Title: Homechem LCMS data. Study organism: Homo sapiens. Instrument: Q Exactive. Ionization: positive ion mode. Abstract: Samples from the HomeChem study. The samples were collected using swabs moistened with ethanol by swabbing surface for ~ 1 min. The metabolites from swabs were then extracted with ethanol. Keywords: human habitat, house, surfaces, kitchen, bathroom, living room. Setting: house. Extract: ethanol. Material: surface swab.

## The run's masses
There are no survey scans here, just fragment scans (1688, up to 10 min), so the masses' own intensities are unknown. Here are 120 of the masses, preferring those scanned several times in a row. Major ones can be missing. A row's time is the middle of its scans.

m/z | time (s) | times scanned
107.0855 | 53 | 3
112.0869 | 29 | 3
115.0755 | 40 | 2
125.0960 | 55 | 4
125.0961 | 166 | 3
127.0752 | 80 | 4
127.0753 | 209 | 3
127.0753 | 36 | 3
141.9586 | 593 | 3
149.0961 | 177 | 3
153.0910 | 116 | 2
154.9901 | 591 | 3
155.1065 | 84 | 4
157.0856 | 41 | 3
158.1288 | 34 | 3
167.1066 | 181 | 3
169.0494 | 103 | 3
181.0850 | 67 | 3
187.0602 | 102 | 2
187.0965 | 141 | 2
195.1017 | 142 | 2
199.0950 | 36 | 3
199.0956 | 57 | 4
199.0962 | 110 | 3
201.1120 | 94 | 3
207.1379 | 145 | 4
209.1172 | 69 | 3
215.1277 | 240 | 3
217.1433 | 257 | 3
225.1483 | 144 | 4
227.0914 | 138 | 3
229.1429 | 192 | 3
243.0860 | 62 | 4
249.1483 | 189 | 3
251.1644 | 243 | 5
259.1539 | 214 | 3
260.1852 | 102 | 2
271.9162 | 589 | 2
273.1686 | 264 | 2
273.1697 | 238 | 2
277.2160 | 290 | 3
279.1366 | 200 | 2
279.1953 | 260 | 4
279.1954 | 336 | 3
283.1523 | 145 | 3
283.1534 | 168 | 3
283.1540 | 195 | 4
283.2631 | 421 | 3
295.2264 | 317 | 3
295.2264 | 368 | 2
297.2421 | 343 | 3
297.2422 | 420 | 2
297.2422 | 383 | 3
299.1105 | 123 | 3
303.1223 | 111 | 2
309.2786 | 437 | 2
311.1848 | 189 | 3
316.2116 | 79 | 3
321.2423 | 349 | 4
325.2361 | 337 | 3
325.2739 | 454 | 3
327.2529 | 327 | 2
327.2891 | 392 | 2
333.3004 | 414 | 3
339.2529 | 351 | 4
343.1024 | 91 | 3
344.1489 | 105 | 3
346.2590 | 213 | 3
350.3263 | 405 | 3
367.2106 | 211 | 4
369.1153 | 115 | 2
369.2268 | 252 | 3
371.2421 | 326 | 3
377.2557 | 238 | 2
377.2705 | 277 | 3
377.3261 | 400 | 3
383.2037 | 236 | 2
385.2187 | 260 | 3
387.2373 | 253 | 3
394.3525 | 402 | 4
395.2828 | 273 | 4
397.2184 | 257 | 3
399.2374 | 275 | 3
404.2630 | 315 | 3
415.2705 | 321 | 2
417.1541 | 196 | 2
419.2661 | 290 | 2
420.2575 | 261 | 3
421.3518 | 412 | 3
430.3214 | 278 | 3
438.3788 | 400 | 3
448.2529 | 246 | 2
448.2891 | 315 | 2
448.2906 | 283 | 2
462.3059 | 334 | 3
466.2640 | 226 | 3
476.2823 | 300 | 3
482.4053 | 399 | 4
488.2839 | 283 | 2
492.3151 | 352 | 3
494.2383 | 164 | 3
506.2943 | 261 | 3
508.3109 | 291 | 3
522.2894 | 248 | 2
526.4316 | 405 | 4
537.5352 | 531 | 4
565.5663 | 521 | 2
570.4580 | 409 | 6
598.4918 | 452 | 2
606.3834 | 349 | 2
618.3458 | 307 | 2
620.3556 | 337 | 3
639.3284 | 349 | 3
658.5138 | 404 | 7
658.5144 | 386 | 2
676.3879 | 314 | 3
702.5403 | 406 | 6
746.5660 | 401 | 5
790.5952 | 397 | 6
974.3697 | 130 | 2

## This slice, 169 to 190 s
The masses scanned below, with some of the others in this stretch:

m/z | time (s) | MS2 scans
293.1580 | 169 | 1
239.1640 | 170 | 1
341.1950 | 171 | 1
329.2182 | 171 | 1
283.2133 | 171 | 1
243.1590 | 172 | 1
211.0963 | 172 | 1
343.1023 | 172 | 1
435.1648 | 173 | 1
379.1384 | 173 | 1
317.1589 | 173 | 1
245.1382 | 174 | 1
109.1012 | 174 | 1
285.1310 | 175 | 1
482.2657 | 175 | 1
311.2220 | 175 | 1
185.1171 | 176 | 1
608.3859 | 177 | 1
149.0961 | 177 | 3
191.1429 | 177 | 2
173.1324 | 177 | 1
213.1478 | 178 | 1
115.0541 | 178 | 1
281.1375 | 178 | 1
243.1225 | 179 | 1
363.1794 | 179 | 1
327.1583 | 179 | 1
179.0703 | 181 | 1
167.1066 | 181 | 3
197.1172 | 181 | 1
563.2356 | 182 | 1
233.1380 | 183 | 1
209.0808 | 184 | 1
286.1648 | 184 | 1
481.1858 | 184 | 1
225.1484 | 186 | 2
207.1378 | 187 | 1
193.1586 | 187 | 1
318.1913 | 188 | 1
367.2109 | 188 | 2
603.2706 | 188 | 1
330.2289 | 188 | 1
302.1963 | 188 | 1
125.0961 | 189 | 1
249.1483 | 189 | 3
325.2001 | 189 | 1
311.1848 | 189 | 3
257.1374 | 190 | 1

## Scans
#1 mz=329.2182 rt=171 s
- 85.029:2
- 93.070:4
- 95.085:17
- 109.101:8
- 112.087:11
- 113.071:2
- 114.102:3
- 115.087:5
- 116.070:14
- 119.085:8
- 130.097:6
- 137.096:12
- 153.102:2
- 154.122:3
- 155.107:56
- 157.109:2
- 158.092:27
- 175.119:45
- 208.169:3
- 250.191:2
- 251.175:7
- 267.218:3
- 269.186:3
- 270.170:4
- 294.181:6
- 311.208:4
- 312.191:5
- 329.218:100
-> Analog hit: a known compound | CCCC=CC(=O)NC(CCCNC(=N)N)C(=O)O | [M+H]+ | delta +58.0419 | +C3H6O. Likely C15H28N4O4, observed as [M+H]+. The scaffold is a hypothesis.

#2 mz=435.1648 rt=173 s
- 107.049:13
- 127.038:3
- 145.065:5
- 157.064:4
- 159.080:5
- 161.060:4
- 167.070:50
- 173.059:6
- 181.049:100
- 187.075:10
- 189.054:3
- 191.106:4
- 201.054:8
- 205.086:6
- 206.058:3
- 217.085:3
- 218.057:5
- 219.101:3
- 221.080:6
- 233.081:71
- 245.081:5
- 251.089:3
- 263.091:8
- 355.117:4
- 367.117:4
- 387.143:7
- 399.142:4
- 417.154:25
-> Likely formula C22H26O9 ([M+H]+, ion C22H27O9+). Confidence 0.99. Likely class: Furanoid lignans.
Candidates for C22H26O9 [M+H]+, with the chance of each:
- Ciwujiatone, COc1cc(C(=O)C2COC(c3cc(OC)c(O)c(OC)c3)C2CO)cc(OC)c1O 45%
- COc1cc(C2OCC3C2COC3(O)c2cc(OC)c(O)c(OC)c2)cc(OC)c1O (in silico) 3%
- other 52%

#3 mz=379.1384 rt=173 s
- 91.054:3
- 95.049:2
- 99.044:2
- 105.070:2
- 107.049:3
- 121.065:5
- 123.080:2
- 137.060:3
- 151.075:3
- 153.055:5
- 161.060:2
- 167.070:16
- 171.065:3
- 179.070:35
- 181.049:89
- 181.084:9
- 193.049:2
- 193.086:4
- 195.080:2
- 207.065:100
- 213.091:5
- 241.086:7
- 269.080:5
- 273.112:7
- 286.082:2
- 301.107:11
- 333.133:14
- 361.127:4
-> Fragments: 207.065 C11H11O4+, 181.049 C9H9O4+, 179.070 C10H11O3+. The ion is C19H23O8+. Confidence 1.00.

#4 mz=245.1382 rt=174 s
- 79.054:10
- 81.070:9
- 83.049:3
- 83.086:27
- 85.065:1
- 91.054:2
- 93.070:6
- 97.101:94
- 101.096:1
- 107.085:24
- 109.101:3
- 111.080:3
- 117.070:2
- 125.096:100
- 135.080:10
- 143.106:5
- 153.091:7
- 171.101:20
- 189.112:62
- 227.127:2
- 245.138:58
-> Assigned ions: 189.112 C9H17O4+, 97.101 C7H13+, 83.086 C6H11+. The ion is C12H21O5+. Confidence 0.99.

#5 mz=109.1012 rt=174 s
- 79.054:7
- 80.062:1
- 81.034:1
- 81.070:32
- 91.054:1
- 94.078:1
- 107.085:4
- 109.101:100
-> The ion is C8H13+. Confidence 1.00.

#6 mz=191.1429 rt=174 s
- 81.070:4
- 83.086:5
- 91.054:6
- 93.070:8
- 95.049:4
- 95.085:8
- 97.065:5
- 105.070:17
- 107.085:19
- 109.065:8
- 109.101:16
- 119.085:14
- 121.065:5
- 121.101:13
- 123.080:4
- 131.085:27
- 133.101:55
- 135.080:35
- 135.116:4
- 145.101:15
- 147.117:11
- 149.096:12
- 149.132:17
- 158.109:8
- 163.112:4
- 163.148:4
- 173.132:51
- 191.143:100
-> The ion is C13H19O+. Confidence 1.00.

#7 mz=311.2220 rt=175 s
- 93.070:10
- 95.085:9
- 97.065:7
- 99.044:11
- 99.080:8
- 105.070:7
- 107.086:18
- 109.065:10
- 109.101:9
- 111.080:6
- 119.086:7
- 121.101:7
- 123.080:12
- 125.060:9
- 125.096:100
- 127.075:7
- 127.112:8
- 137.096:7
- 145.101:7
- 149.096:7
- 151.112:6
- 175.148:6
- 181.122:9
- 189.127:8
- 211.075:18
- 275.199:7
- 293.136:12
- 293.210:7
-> Assigned product ions: 181.122 C11H17O2+, 125.060 C7H9O2+, 109.065 C7H9O+, 107.086 C8H11+, 99.044 C5H7O2+, 93.070 C7H9+. The ion is C18H31O4+. Confidence 1.00.

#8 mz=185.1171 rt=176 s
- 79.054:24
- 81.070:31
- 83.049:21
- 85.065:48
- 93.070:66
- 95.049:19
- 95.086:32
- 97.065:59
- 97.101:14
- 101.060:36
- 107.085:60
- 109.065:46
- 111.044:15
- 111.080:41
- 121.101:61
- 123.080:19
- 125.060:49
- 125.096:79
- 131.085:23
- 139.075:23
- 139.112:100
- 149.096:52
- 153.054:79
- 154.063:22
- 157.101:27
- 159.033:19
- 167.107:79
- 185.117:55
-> The ion is C10H17O3+. Confidence 0.99.

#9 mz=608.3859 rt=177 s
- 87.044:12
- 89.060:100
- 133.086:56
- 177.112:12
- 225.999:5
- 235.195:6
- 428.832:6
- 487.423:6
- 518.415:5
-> Best structure, with high confidence: HO-PEG13-OH, OCCOCCOCCOCCOCCOCCOCCOCCOCCOCCOCCOCCOCCO (C26H54O14, [M+NH4]+). Confidence 0.96.
Candidates for C26H54O14 [M+NH4]+, with the chance of each:
- HO-PEG13-OH, OCCOCCOCCOCCOCCOCCOCCOCCOCCOCCOCCOCCOCCO 96%
- other 4%

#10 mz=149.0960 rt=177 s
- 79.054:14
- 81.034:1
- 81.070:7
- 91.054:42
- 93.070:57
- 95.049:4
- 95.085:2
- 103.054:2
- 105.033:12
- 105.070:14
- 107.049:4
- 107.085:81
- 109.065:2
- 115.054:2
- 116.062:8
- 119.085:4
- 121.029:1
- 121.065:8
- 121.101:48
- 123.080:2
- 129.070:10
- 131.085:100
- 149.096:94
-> Peaks explained: 131.085 C10H11+, 107.085 C8H11+. The ion is C10H13O+. Confidence 1.00.

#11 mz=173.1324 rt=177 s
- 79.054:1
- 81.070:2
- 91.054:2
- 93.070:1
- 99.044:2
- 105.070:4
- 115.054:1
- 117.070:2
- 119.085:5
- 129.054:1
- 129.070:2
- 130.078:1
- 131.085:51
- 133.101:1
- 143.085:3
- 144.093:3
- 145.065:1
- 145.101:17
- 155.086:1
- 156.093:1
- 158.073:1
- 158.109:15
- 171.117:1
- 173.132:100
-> Peaks explained: 145.101 C11H13+, 131.085 C10H11+. The ion is C13H17+. Confidence 1.00.

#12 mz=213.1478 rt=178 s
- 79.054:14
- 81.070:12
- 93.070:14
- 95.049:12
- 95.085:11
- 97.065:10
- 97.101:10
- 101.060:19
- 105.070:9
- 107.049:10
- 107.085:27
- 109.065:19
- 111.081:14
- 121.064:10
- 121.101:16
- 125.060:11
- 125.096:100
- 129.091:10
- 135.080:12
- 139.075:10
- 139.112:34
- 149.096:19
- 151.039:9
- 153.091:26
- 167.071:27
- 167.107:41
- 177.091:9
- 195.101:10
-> Fragments: 167.107 C10H15O2+, 139.112 C9H15O+. The ion is C12H21O3+. Confidence 0.99.

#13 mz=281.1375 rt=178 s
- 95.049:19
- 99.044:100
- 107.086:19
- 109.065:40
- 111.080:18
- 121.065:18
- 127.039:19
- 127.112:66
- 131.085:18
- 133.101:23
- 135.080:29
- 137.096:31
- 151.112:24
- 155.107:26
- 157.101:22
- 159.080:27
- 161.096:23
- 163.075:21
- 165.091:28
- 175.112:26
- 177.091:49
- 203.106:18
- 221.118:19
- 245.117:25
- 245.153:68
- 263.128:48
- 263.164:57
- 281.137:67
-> The ion is C15H21O5+. Confidence 1.00.

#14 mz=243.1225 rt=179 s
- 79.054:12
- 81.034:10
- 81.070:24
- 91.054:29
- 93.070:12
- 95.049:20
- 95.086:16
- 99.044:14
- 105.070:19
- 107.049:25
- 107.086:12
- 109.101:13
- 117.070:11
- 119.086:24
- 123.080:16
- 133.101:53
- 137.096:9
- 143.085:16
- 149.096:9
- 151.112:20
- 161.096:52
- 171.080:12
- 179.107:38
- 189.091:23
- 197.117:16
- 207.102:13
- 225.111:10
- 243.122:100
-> Fragments: 179.107 C11H15O2+, 161.096 C11H13O+, 133.101 C10H13+. The ion is C12H19O5+. Confidence 1.00.

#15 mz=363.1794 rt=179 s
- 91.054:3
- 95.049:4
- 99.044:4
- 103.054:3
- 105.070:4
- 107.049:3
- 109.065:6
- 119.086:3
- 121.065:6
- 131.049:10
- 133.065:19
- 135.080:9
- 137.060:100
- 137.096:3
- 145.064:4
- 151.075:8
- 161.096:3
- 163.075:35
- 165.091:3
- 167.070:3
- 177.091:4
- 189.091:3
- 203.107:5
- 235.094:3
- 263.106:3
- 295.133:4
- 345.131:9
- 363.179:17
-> The ion is C20H27O6+. Confidence 1.00.

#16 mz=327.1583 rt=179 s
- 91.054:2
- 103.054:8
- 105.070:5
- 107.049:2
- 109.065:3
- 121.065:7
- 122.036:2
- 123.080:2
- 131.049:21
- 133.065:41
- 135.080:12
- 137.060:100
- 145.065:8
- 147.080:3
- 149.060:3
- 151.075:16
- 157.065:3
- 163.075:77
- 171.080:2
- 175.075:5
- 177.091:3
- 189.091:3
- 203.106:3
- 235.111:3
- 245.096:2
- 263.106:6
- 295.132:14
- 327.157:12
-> The ion is C20H23O4+. Confidence 1.00.

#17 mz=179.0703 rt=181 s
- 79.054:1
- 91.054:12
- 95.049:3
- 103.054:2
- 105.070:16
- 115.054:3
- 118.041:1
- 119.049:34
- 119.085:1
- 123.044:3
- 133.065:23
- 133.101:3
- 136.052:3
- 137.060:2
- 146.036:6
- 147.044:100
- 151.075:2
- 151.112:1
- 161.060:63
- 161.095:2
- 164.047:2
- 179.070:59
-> Level 2: Coniferyl aldehyde | C10H10O3 | [M+H]+ | COc1cc(C=CC=O)ccc1O

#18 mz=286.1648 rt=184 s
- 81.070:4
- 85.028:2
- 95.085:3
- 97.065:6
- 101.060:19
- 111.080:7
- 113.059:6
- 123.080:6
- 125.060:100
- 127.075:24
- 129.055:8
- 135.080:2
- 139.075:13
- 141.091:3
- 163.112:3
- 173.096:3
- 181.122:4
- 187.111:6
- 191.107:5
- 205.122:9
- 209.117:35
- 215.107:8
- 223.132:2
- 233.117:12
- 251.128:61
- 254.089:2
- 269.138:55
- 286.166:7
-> Likely formula C14H20O5 ([M+NH4]+, ion C14H24NO5+). Confidence 0.99.
Candidates for C14H20O5 [M+NH4]+, with the chance of each:
- CC1(C2CCC(C3(C)CCC(=O)O3)O2)CCC(=O)O1 47%
- other 53%

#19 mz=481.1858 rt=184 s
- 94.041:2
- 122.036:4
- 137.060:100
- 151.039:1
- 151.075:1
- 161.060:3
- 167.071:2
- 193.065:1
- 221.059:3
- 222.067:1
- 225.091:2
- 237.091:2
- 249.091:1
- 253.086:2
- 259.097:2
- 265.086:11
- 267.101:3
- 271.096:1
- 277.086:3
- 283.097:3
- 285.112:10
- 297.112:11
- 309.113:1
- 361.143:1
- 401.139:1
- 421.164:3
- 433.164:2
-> Ion formula probably C27H29O8+. Confidence 0.86.

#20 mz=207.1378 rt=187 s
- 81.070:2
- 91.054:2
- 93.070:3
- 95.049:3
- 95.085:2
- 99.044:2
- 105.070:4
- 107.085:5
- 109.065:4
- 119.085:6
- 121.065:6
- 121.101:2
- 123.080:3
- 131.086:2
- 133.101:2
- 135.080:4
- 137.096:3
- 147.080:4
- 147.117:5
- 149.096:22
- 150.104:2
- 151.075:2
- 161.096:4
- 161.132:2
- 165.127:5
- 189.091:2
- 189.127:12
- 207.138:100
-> The ion is C13H19O2+. Confidence 1.00.

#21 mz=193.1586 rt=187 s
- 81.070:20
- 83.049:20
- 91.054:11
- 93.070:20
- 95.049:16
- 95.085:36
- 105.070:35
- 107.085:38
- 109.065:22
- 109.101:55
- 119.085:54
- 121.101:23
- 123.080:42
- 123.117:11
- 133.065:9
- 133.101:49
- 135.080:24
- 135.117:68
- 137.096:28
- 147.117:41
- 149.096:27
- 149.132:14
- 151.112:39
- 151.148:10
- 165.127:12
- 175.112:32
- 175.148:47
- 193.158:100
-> The ion is C13H21O+. Confidence 1.00.

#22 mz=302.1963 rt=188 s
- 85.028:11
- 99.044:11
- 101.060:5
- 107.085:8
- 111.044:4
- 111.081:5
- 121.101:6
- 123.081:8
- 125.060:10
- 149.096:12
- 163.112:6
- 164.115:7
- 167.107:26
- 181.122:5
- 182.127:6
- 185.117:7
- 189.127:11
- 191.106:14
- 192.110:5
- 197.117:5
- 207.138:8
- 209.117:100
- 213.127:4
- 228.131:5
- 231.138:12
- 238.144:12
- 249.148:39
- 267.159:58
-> Fragments: 267.159 C15H23O4+, 209.117 C12H17O3+. Likely formula C15H24O5 ([M+NH4]+, ion C15H28NO5+). Confidence 0.97.

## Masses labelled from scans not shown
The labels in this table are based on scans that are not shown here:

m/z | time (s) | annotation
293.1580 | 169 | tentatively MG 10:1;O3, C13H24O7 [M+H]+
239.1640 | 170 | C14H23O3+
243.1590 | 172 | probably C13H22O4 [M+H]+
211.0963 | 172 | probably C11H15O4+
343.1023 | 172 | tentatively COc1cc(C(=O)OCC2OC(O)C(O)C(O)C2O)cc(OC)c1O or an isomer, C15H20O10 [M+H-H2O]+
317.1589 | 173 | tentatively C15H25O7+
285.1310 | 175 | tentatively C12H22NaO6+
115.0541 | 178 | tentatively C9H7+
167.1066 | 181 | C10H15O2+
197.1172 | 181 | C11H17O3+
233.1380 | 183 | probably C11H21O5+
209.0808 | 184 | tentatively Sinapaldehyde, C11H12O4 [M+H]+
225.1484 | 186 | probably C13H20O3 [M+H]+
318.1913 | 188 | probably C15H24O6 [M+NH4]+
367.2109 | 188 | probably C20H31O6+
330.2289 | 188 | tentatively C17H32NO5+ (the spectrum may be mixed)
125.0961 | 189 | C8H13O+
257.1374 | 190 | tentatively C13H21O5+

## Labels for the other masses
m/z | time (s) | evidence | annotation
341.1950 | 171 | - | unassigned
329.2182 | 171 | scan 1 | probably C15H28N4O4 [M+H]+
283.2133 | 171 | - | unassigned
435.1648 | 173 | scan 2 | probably C22H26O9 [M+H]+
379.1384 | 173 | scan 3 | C19H23O8+
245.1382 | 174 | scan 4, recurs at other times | C12H21O5+ (perhaps background, or a peak's tail)
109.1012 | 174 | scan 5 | C8H13+
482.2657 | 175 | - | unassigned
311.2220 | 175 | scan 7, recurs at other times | C18H31O4+ (perhaps background, or a peak's tail)
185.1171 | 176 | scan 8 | C10H17O3+
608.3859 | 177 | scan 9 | HO-PEG13-OH, C26H54O14 [M+NH4]+, usually a lab contaminant
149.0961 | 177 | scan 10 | C10H13O+
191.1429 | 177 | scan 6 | C13H19O+
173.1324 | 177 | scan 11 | C13H17+
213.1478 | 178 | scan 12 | C12H21O3+
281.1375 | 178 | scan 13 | C15H21O5+
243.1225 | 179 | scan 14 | C12H19O5+
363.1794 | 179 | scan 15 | C20H27O6+
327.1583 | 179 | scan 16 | C20H23O4+
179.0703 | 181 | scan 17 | putatively Coniferyl aldehyde, C10H10O3 [M+H]+
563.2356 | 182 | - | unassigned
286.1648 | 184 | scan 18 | probably C14H20O5 [M+NH4]+
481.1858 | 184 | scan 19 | tentatively C27H29O8+
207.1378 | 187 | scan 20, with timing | probably [M+H-H2O]+ of the molecule that gives 225.1484 (C13H20O3)
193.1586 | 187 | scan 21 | C13H21O+
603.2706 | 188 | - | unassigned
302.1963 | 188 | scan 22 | probably C15H24O5 [M+NH4]+
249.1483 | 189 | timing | probably [M+H-2H2O]+ of the molecule that gives 302.1963 (C15H24O5)
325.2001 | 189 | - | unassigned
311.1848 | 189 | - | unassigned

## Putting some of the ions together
- At 186 s, 2 masses probably come from one molecule, C13H20O3: 225.1484 [M+H]+ and 207.1378 [M+H-H2O]+.
- At 188 s, 2 masses probably come from one molecule, C15H24O5: 302.1963 [M+NH4]+ and 249.1483 [M+H-2H2O]+.